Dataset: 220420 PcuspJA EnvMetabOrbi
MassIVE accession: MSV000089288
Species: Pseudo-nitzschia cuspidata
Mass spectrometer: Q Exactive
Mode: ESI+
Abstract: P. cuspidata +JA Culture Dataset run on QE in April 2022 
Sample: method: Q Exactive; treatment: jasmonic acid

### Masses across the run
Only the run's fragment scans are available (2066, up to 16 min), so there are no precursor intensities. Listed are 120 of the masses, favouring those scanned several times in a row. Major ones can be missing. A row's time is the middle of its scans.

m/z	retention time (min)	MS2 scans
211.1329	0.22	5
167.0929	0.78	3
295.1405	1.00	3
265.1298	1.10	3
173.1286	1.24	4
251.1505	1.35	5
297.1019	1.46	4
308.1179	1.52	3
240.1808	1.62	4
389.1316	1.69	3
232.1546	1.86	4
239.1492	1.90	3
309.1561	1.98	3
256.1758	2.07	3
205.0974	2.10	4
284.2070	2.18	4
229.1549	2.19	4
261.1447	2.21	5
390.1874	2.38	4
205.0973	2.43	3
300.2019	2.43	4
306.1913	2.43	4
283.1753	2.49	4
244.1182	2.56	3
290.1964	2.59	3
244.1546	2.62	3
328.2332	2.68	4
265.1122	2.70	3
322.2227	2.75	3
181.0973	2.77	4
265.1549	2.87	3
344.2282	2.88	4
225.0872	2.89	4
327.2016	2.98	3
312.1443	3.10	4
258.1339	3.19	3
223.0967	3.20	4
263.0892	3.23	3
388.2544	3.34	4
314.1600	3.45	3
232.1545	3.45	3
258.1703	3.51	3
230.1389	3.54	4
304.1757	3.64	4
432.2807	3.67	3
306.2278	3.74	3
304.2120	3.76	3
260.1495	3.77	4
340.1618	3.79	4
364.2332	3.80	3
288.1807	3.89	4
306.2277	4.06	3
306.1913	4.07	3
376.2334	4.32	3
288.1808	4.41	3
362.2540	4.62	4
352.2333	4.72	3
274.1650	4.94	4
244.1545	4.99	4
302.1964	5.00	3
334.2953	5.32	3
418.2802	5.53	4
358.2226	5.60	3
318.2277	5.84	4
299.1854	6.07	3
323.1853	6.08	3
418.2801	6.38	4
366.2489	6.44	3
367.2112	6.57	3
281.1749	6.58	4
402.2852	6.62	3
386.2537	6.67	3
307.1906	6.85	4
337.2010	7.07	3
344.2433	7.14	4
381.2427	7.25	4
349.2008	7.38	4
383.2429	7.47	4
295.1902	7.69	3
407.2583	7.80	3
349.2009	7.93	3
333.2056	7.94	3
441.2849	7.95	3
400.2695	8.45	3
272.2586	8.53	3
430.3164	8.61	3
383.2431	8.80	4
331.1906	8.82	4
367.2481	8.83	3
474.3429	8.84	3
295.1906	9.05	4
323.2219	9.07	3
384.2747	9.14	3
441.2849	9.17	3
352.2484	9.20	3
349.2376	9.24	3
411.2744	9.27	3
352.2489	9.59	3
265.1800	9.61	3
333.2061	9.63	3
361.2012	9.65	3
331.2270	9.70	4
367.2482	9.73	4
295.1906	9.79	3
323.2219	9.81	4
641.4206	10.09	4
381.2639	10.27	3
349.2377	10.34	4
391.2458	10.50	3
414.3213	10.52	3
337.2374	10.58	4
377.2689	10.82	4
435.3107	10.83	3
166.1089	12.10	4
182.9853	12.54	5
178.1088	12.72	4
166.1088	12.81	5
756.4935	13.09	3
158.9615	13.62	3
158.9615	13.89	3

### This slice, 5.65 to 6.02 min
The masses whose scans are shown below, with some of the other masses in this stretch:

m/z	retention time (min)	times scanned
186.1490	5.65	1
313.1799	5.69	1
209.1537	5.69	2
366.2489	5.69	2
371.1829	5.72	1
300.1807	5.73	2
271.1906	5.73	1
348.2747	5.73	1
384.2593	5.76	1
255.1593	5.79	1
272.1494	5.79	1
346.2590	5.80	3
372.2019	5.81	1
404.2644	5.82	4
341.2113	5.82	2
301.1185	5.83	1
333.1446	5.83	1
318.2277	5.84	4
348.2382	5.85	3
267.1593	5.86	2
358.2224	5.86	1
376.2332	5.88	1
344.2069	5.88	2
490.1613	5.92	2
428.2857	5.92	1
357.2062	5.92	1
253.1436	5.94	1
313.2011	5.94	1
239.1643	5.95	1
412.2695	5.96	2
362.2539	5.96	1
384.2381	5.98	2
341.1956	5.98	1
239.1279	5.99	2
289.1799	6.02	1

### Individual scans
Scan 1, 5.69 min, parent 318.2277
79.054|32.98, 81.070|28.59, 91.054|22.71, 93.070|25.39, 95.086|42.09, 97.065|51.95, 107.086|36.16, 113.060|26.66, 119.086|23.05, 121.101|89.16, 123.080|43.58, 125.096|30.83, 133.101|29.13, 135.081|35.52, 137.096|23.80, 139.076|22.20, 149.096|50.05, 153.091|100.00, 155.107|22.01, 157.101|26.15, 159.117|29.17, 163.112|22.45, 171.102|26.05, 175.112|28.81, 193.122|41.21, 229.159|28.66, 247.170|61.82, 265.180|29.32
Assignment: C16H32NO5+; most likely C16H28O5 as [M+NH4]+. No structure assigned.
Fragment ions:
- 265.180 = C16H25O3+ loss of 2 H2O + NH3
- 247.170 = C16H23O2+
- 229.159 = C16H21O+
- 171.102 = C9H15O3+
- 163.112 = C11H15O+
- 157.101 = C12H13+
- 155.107 = C9H15O2+
- 153.091 = C9H13O2+
- 149.096 = C10H13O+
- 139.076 = C8H11O2+
- 135.081 = C9H11O+
- 125.096 = C8H13O+
- 119.086 = C9H11+
- 113.060 = C6H9O2+
- 107.086 = C8H11+
- 97.065 = C6H9O+
- 95.086 = C7H11+
- 93.070 = C7H9+
- 91.054 = C7H7+
- 81.070 = C6H9+
- 79.054 = C6H7+

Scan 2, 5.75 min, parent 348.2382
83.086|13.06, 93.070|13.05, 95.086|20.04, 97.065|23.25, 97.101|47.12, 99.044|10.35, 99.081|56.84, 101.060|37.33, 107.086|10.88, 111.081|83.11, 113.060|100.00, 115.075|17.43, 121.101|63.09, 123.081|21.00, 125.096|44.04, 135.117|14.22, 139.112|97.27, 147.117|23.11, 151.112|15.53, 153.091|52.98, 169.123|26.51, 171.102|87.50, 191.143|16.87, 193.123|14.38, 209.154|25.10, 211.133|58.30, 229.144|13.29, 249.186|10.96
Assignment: Composition C17H34NO6+; not identified further. Another ion of the same compound would help confirm this.
Fragment ions:
- 249.186 = C16H25O2+
- 229.144 = C12H21O4+
- 191.143 = C13H19O+
- 171.102 = C9H15O3+
- 169.123 = C10H17O2+
- 153.091 = C9H13O2+
- 151.112 = C10H15O+
- 147.117 = C11H15+
- 139.112 = C9H15O+
- 135.117 = C10H15+
- 125.096 = C8H13O+
- 115.075 = C6H11O2+
- 113.060 = C6H9O2+
- 111.081 = C7H11O+
- 107.086 = C8H11+
- 101.060 = C5H9O2+
- 99.081 = C6H11O+
- 99.044 = C5H7O2+
- 97.101 = C7H13+
- 97.065 = C6H9O+
- 95.086 = C7H11+
- 93.070 = C7H9+
- 83.086 = C6H11+

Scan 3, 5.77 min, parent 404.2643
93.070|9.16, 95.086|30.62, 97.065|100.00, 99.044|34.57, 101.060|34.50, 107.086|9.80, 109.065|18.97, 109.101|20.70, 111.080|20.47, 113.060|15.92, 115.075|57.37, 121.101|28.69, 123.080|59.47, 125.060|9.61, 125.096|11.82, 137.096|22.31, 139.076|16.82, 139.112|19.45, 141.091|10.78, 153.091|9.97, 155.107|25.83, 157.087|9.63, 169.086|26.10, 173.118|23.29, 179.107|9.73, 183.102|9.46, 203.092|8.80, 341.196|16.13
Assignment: C20H38NO7+; most likely C20H34O7 as [M+NH4]+. No structure assigned.
Fragment ions:
- 341.196 = C18H29O6+
- 203.092 = C9H15O5+
- 183.102 = C10H15O3+
- 179.107 = C11H15O2+
- 173.118 = C9H17O3+
- 169.086 = C9H13O3+
- 157.087 = C8H13O3+
- 155.107 = C9H15O2+
- 153.091 = C9H13O2+
- 141.091 = C8H13O2+
- 139.112 = C9H15O+
- 139.076 = C8H11O2+
- 125.096 = C8H13O+
- 125.060 = C7H9O2+
- 115.075 = C6H11O2+
- 113.060 = C6H9O2+
- 111.080 = C7H11O+
- 109.101 = C8H13+
- 109.065 = C7H9O+
- 107.086 = C8H11+
- 101.060 = C5H9O2+
- 99.044 = C5H7O2+
- 97.065 = C6H9O+
- 95.086 = C7H11+
- 93.070 = C7H9+

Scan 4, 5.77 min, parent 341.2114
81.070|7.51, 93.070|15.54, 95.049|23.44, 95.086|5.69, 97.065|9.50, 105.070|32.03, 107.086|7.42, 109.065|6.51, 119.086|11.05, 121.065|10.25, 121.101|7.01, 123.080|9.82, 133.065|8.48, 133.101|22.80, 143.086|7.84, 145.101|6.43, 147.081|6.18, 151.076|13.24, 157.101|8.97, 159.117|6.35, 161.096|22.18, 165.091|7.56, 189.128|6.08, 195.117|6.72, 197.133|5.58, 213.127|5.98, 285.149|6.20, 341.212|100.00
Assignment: Composition C22H29O3+; not identified further.
Fragment ions:
- 341.212 = C22H29O3+ (precursor)
- 285.149 = C18H21O3+ loss of C4H8
- 213.127 = C15H17O+
- 197.133 = C15H17+
- 195.117 = C15H15+
- 189.128 = C13H17O+
- 165.091 = C10H13O2+
- 161.096 = C11H13O+
- 157.101 = C12H13+
- 151.076 = C9H11O2+
- 147.081 = C10H11O+
- 145.101 = C11H13+
- 143.086 = C11H11+
- 133.065 = C9H9O+
- 121.065 = C8H9O+
- 119.086 = C9H11+
- 109.065 = C7H9O+
- 107.086 = C8H11+
- 105.070 = C8H9+
- 97.065 = C6H9O+
- 95.086 = C7H11+
- 95.049 = C6H7O+
- 93.070 = C7H9+
- 81.070 = C6H9+

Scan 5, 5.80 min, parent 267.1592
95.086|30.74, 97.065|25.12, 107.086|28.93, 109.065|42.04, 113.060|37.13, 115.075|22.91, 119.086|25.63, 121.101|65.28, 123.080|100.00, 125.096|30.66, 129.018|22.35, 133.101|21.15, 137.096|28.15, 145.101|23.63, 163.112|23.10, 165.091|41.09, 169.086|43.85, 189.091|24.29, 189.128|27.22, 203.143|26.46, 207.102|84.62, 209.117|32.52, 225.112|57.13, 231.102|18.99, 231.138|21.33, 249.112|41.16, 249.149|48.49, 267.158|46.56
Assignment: Composition C15H23O4+; not identified further.
Fragment ions:
- 267.158 = C15H23O4+ (precursor)
- 249.149 = C15H21O3+ loss of H2O
- 231.138 = C15H19O2+ loss of 2 H2O
- 225.112 = C12H17O4+ loss of C3H6
- 209.117 = C12H17O3+ loss of C3H6O
- 207.102 = C12H15O3+ loss of C3H8O
- 203.143 = C14H19O+ loss of CH2O2 + H2O
- 189.128 = C13H17O+ loss of C2H6O3
- 189.091 = C12H13O2+
- 169.086 = C9H13O3+ loss of C6H10O
- 165.091 = C10H13O2+
- 163.112 = C11H15O+
- 145.101 = C11H13+
- 129.018 = C5H5O4+
- 125.096 = C8H13O+
- 119.086 = C9H11+
- 115.075 = C6H11O2+
- 113.060 = C6H9O2+
- 109.065 = C7H9O+
- 107.086 = C8H11+
- 97.065 = C6H9O+
- 95.086 = C7H11+

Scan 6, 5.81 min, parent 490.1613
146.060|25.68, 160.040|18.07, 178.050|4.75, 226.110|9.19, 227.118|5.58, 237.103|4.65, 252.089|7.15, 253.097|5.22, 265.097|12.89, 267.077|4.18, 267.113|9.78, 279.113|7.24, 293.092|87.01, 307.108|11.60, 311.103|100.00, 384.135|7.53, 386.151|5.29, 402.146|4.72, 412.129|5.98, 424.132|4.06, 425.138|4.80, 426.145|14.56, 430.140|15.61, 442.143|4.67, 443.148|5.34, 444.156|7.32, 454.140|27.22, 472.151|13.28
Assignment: C26H24N3O7+; most likely C26H23N3O7 as [M+H]+. No structure assigned.
Fragment ions:
- 472.151 = C26H22N3O6+ loss of H2O
- 454.140 = C26H20N3O5+ loss of 2 H2O
- 444.156 = C25H22N3O5+ loss of CH2O2
- 430.140 = C24H20N3O5+ loss of C2H4O2
- 426.145 = C25H20N3O4+ loss of CH2O2 + H2O
- 412.129 = C24H18N3O4+ loss of C2H6O3
- 402.146 = C23H20N3O4+ loss of C3H4O3
- 386.151 = C23H20N3O3+
- 384.135 = C23H18N3O3+
- 311.103 = C17H15N2O4+
- 307.108 = C18H15N2O3+
- 293.092 = C17H13N2O3+
- 279.113 = C17H15N2O2+
- 267.113 = C16H15N2O2+
- 267.077 = C15H11N2O3+
- 265.097 = C16H13N2O2+
- 253.097 = C15H13N2O2+
- 237.103 = C15H13N2O+
- 227.118 = C14H15N2O+
- 178.050 = C9H8NO3+
- 160.040 = C9H6NO2+
- 146.060 = C9H8NO+

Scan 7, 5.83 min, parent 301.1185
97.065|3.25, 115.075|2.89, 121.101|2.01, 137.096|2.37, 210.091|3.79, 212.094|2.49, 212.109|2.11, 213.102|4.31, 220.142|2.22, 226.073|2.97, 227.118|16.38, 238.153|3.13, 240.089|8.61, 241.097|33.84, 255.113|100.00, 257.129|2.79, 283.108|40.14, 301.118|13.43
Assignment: Composition C16H17N2O4+; not identified further.
Fragment ions:
- 301.118 = C16H17N2O4+ (precursor)
- 283.108 = C16H15N2O3+ loss of H2O
- 255.113 = C15H15N2O2+ loss of CH2O2
- 241.097 = C14H13N2O2+ loss of C2H4O2
- 227.118 = C14H15N2O+ loss of C2H2O3
- 213.102 = C13H13N2O+ loss of C3H4O3

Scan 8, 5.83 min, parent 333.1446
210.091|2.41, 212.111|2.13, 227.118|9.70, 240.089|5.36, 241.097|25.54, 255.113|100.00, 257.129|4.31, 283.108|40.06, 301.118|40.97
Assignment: C17H21N2O5+; most likely C17H20N2O5 as [M+H]+. No structure assigned.
Fragment ions:
- 301.118 = C16H17N2O4+ loss of CH4O
- 283.108 = C16H15N2O3+
- 257.129 = C15H17N2O2+ loss of C2H4O3
- 255.113 = C15H15N2O2+ loss of C2H6O3
- 241.097 = C14H13N2O2+ loss of C3H8O3
- 227.118 = C14H15N2O+

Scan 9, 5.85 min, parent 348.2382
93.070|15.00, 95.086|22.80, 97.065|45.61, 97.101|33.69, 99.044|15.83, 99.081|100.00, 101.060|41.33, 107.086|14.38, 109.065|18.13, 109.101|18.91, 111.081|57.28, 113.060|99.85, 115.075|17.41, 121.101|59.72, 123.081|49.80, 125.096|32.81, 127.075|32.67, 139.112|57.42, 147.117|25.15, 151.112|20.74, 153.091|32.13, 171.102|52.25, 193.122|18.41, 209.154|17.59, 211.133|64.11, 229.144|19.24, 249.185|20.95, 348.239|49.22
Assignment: Composition C17H34NO6+; not identified further. Another ion of the same compound would help confirm this.
Fragment ions:
- 348.239 = C17H34NO6+ (precursor)
- 249.185 = C16H25O2+
- 229.144 = C12H21O4+
- 171.102 = C9H15O3+
- 153.091 = C9H13O2+
- 151.112 = C10H15O+
- 147.117 = C11H15+
- 139.112 = C9H15O+
- 127.075 = C7H11O2+
- 125.096 = C8H13O+
- 115.075 = C6H11O2+
- 113.060 = C6H9O2+
- 111.081 = C7H11O+
- 109.101 = C8H13+
- 109.065 = C7H9O+
- 107.086 = C8H11+
- 101.060 = C5H9O2+
- 99.081 = C6H11O+
- 99.044 = C5H7O2+
- 97.101 = C7H13+
- 97.065 = C6H9O+
- 95.086 = C7H11+
- 93.070 = C7H9+

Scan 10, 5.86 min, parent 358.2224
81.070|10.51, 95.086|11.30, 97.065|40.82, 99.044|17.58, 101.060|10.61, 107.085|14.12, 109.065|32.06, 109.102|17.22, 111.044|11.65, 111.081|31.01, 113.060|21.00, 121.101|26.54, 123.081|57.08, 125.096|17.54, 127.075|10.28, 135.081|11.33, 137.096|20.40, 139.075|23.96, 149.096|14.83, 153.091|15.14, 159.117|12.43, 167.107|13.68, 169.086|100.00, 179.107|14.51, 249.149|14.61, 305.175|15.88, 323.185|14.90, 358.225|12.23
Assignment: C18H32NO6+; most likely C18H28O6 as [M+NH4]+. No structure assigned.
Fragment ions:
- 358.225 = C18H32NO6+ (precursor)
- 323.185 = C18H27O5+ loss of H2O + NH3
- 305.175 = C18H25O4+ loss of 2 H2O + NH3
- 249.149 = C15H21O3+
- 179.107 = C11H15O2+
- 169.086 = C9H13O3+
- 167.107 = C10H15O2+
- 153.091 = C9H13O2+
- 149.096 = C10H13O+
- 139.075 = C8H11O2+
- 135.081 = C9H11O+
- 127.075 = C7H11O2+
- 125.096 = C8H13O+
- 113.060 = C6H9O2+
- 111.081 = C7H11O+
- 111.044 = C6H7O2+
- 109.102 = C8H13+
- 109.065 = C7H9O+
- 107.085 = C8H11+
- 101.060 = C5H9O2+
- 99.044 = C5H7O2+
- 97.065 = C6H9O+
- 95.086 = C7H11+
- 81.070 = C6H9+

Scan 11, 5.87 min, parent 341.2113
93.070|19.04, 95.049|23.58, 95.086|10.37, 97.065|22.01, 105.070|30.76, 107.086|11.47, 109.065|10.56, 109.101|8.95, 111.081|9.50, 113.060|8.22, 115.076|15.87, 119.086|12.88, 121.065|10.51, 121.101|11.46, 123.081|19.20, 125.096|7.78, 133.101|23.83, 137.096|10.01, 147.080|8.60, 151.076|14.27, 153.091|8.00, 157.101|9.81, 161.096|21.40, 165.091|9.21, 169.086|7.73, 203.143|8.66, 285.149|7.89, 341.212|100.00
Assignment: Composition C22H29O3+; not identified further.
Fragment ions:
- 341.212 = C22H29O3+ (precursor)
- 285.149 = C18H21O3+ loss of C4H8
- 203.143 = C14H19O+
- 169.086 = C9H13O3+
- 165.091 = C10H13O2+
- 161.096 = C11H13O+
- 157.101 = C12H13+
- 153.091 = C9H13O2+
- 151.076 = C9H11O2+
- 147.080 = C10H11O+
- 125.096 = C8H13O+
- 121.065 = C8H9O+
- 119.086 = C9H11+
- 115.076 = C6H11O2+
- 113.060 = C6H9O2+
- 111.081 = C7H11O+
- 109.101 = C8H13+
- 109.065 = C7H9O+
- 107.086 = C8H11+
- 105.070 = C8H9+
- 97.065 = C6H9O+
- 95.086 = C7H11+
- 95.049 = C6H7O+
- 93.070 = C7H9+

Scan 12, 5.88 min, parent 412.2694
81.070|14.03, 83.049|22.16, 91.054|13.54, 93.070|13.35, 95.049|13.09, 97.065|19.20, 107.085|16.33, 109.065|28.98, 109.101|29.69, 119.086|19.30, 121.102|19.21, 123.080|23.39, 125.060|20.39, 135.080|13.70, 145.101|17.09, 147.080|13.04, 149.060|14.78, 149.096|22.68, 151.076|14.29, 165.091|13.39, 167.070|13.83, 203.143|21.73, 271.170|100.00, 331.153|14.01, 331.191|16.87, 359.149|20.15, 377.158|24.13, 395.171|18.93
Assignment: C22H38NO6+; most likely C22H34O6 as [M+NH4]+. No structure assigned.
Fragment ions:
- 331.191 = C20H27O4+
- 203.143 = C14H19O+
- 167.070 = C9H11O3+
- 165.091 = C10H13O2+
- 151.076 = C9H11O2+
- 149.096 = C10H13O+
- 149.060 = C9H9O2+
- 147.080 = C10H11O+
- 145.101 = C11H13+
- 135.080 = C9H11O+
- 125.060 = C7H9O2+
- 119.086 = C9H11+
- 109.101 = C8H13+
- 109.065 = C7H9O+
- 107.085 = C8H11+
- 97.065 = C6H9O+
- 95.049 = C6H7O+
- 93.070 = C7H9+
- 91.054 = C7H7+
- 83.049 = C5H7O+
- 81.070 = C6H9+

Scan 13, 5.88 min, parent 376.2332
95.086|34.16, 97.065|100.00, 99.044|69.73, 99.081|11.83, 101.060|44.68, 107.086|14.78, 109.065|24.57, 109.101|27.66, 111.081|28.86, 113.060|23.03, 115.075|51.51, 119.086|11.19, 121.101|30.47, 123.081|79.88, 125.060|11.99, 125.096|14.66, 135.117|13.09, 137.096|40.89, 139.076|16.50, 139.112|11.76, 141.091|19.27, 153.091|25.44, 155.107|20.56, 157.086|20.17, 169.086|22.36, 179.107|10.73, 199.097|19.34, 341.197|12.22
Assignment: C18H34NO7+; most likely C18H30O7 as [M+NH4]+. No structure assigned.
Fragment ions:
- 341.197 = C18H29O6+ loss of H2O + NH3
- 199.097 = C10H15O4+
- 179.107 = C11H15O2+
- 169.086 = C9H13O3+
- 157.086 = C8H13O3+
- 155.107 = C9H15O2+
- 153.091 = C9H13O2+
- 141.091 = C8H13O2+
- 139.112 = C9H15O+
- 139.076 = C8H11O2+
- 135.117 = C10H15+
- 125.096 = C8H13O+
- 125.060 = C7H9O2+
- 119.086 = C9H11+
- 115.075 = C6H11O2+
- 113.060 = C6H9O2+
- 111.081 = C7H11O+
- 109.101 = C8H13+
- 109.065 = C7H9O+
- 107.086 = C8H11+
- 101.060 = C5H9O2+
- 99.081 = C6H11O+
- 99.044 = C5H7O2+
- 97.065 = C6H9O+
- 95.086 = C7H11+

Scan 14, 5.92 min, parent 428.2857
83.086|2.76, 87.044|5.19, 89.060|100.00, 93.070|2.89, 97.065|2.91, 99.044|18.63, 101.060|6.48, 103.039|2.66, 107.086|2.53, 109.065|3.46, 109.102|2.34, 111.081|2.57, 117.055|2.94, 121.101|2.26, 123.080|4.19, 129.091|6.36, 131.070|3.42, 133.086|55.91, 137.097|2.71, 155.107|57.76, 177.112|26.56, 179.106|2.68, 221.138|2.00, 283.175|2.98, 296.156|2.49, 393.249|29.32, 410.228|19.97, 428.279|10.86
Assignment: C19H42NO9+; most likely C19H38O9 as [M+NH4]+. No structure assigned.
Fragment ions:
- 393.249 = C19H37O8+ loss of H2O + NH3
- 177.112 = C8H17O4+
- 155.107 = C9H15O2+
- 129.091 = C7H13O2+
- 101.060 = C5H9O2+
- 99.044 = C5H7O2+
- 89.060 = C4H9O2+
- 87.044 = C4H7O2+

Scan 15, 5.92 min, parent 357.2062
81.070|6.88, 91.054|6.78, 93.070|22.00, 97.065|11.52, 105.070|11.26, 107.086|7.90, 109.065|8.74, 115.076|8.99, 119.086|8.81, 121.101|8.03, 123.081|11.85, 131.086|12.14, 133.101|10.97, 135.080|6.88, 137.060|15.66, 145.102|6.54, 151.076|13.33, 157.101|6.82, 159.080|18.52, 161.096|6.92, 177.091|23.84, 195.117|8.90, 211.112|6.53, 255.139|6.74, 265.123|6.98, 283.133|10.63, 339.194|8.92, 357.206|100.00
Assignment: Composition C22H29O4+; not identified further.
Fragment ions:
- 357.206 = C22H29O4+ (precursor)
- 283.133 = C18H19O3+ loss of C4H10O
- 255.139 = C17H19O2+
- 211.112 = C15H15O+
- 195.117 = C15H15+
- 177.091 = C11H13O2+
- 161.096 = C11H13O+
- 159.080 = C11H11O+
- 157.101 = C12H13+
- 151.076 = C9H11O2+
- 145.102 = C11H13+
- 137.060 = C8H9O2+
- 135.080 = C9H11O+
- 131.086 = C10H11+
- 119.086 = C9H11+
- 115.076 = C6H11O2+
- 109.065 = C7H9O+
- 107.086 = C8H11+
- 105.070 = C8H9+
- 97.065 = C6H9O+
- 93.070 = C7H9+
- 91.054 = C7H7+
- 81.070 = C6H9+

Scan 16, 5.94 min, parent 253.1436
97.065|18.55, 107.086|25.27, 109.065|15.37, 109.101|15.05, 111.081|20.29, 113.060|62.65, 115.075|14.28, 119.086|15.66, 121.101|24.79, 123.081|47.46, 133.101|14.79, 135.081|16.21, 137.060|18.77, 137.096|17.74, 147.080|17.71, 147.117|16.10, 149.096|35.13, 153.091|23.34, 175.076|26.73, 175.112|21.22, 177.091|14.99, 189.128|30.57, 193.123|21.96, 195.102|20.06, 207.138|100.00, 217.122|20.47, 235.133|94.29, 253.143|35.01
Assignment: Composition C14H21O4+; not identified further.
Fragment ions:
- 253.143 = C14H21O4+ (precursor)
- 235.133 = C14H19O3+ loss of H2O
- 217.122 = C14H17O2+ loss of 2 H2O
- 207.138 = C13H19O2+ loss of CH2O2
- 195.102 = C11H15O3+ loss of C3H6O
- 193.123 = C12H17O2+ loss of C2H4O2
- 189.128 = C13H17O+ loss of CH2O2 + H2O
- 177.091 = C11H13O2+ loss of C3H8O2
- 175.112 = C12H15O+ loss of C2H6O3
- 175.076 = C11H11O2+
- 153.091 = C9H13O2+
- 149.096 = C10H13O+
- 147.117 = C11H15+
- 147.080 = C10H11O+
- 137.060 = C8H9O2+
- 135.081 = C9H11O+
- 119.086 = C9H11+
- 115.075 = C6H11O2+
- 113.060 = C6H9O2+
- 111.081 = C7H11O+
- 109.101 = C8H13+
- 109.065 = C7H9O+
- 107.086 = C8H11+
- 97.065 = C6H9O+

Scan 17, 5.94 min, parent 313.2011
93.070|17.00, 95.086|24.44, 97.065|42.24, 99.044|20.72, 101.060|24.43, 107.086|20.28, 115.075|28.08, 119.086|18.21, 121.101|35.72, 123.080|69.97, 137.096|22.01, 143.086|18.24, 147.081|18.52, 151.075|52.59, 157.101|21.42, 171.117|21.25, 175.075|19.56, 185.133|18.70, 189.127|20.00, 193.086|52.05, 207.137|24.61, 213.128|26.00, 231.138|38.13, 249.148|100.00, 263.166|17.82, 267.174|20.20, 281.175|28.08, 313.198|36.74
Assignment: C17H29O5+; most likely C17H28O5 as [M+H]+. No structure assigned.
Fragment ions:
- 313.198 = C17H29O5+ (precursor)
- 281.175 = C16H25O4+ loss of CH4O
- 249.148 = C15H21O3+
- 231.138 = C15H19O2+
- 213.128 = C15H17O+
- 207.137 = C13H19O2+
- 185.133 = C14H17+
- 171.117 = C13H15+
- 157.101 = C12H13+
- 151.075 = C9H11O2+
- 147.081 = C10H11O+
- 143.086 = C11H11+
- 119.086 = C9H11+
- 115.075 = C6H11O2+
- 107.086 = C8H11+
- 101.060 = C5H9O2+
- 99.044 = C5H7O2+
- 97.065 = C6H9O+
- 95.086 = C7H11+
- 93.070 = C7H9+
Structure candidates for C17H28O5 [M+H]+, most likely first:
- Arteether, CCOC1OC2OC3(C)CCC4C(C)CCC(C1C)C24OO3 11%
- methyl 9-(2-methoxy-3,4-dimethyl-5-oxofuran-2-yl)nonanoate, COC(=O)CCCCCCCCC1(OC)OC(=O)C(C)=C1C 10%
- something else 79%

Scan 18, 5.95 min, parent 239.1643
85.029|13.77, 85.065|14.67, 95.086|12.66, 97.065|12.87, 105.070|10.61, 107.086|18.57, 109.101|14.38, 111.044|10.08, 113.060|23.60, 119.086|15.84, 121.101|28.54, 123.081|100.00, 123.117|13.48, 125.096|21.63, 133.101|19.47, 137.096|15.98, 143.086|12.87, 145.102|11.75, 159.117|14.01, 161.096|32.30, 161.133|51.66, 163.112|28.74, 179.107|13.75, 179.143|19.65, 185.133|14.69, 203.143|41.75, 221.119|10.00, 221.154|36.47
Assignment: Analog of 7-methylidene-10-oxo-4-propan-2-ylundec-5-enoic acid (C=C(C=CC(CCC(=O)O)C(C)C)CCC(C)=O); mass difference -14.0157, -CH2. So [M+H]+ of C14H22O3. The scaffold is a hypothesis.
Fragment ions:
- 221.154 = C14H21O2+ loss of H2O
- 203.143 = C14H19O+ loss of 2 H2O
- 185.133 = C14H17+ loss of 3 H2O
- 179.143 = C12H19O+ loss of C2H4O2
- 179.107 = C11H15O2+ loss of C3H8O
- 163.112 = C11H15O+ loss of C3H8O2
- 161.133 = C12H17+ loss of C2H6O3
- 161.096 = C11H13O+
- 145.102 = C11H13+
- 143.086 = C11H11+
- 125.096 = C8H13O+
- 119.086 = C9H11+
- 113.060 = C6H9O2+
- 109.101 = C8H13+
- 107.086 = C8H11+
- 105.070 = C8H9+
- 97.065 = C6H9O+
- 95.086 = C7H11+
- 85.065 = C5H9O+
- 85.029 = C4H5O2+

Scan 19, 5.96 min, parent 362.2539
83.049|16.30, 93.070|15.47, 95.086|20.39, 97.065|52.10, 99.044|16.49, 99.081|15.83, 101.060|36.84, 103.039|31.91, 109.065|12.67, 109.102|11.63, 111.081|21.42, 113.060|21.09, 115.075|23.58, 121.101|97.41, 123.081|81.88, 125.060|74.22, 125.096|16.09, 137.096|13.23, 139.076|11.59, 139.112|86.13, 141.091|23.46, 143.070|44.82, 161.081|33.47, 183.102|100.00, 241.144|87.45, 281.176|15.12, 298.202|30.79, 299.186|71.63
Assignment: Ion formula probably C18H36NO6+.
Fragment ions:
- 299.186 = C16H27O5+
- 298.202 = C16H28NO4+
- 281.176 = C16H25O4+
- 183.102 = C10H15O3+
- 161.081 = C7H13O4+
- 143.070 = C7H11O3+
- 141.091 = C8H13O2+
- 139.112 = C9H15O+
- 139.076 = C8H11O2+
- 125.096 = C8H13O+
- 125.060 = C7H9O2+
- 115.075 = C6H11O2+
- 113.060 = C6H9O2+
- 111.081 = C7H11O+
- 109.102 = C8H13+
- 109.065 = C7H9O+
- 103.039 = C4H7O3+
- 101.060 = C5H9O2+
- 99.081 = C6H11O+
- 99.044 = C5H7O2+
- 97.065 = C6H9O+
- 95.086 = C7H11+
- 93.070 = C7H9+
- 83.049 = C5H7O+

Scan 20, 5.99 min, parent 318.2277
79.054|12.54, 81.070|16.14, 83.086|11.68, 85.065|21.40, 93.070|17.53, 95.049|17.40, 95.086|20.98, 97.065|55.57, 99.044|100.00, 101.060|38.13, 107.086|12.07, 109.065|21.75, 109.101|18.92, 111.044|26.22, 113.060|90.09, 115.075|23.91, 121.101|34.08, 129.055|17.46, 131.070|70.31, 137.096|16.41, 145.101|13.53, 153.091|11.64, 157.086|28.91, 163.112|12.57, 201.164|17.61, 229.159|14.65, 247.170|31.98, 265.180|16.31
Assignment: Composition C16H32NO5+; not identified further.
Fragment ions:
- 265.180 = C16H25O3+ loss of 2 H2O + NH3
- 247.170 = C16H23O2+
- 229.159 = C16H21O+
- 201.164 = C15H21+
- 163.112 = C11H15O+
- 157.086 = C8H13O3+
- 153.091 = C9H13O2+
- 145.101 = C11H13+
- 131.070 = C6H11O3+
- 129.055 = C6H9O3+
- 115.075 = C6H11O2+
- 113.060 = C6H9O2+
- 111.044 = C6H7O2+
- 109.101 = C8H13+
- 109.065 = C7H9O+
- 107.086 = C8H11+
- 101.060 = C5H9O2+
- 99.044 = C5H7O2+
- 97.065 = C6H9O+
- 95.086 = C7H11+
- 95.049 = C6H7O+
- 93.070 = C7H9+
- 85.065 = C5H9O+
- 83.086 = C6H11+
- 81.070 = C6H9+
- 79.054 = C6H7+

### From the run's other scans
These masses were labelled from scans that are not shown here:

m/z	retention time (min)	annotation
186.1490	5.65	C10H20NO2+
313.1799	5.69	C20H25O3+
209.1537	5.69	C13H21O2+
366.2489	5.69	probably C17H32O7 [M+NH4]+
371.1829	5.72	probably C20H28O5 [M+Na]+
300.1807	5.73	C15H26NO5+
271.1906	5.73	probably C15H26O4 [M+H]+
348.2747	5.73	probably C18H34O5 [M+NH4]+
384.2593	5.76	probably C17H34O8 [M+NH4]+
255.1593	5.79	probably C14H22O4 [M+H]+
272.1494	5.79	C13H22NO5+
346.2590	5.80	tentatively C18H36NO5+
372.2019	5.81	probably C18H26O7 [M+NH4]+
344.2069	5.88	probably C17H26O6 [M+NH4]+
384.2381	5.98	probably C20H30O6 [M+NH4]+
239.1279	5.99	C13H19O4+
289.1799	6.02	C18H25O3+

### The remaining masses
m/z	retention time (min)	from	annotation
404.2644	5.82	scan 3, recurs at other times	probably C20H34O7 [M+NH4]+ (perhaps background, or a peak's tail)
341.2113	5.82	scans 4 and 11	C22H29O3+
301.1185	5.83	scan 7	C16H17N2O4+
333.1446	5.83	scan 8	probably C17H20N2O5 [M+H]+
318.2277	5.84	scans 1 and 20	probably C16H28O5 [M+NH4]+
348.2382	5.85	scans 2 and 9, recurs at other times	probably C17H34NO6+ (perhaps background, or a peak's tail)
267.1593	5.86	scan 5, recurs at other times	C15H23O4+ (perhaps background, or a peak's tail)
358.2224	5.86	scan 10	probably C18H28O6 [M+NH4]+
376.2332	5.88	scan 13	probably C18H30O7 [M+NH4]+
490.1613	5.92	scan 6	probably C26H23N3O7 [M+H]+
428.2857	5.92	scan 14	probably C19H38O9 [M+NH4]+
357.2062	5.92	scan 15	C22H29O4+
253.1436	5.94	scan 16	C14H21O4+
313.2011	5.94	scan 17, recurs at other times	probably C17H28O5 [M+H]+ (perhaps background, or a peak's tail)
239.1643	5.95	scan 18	probably C14H22O3 [M+H]+
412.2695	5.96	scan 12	probably C22H34O6 [M+NH4]+
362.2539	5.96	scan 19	tentatively C18H36NO6+
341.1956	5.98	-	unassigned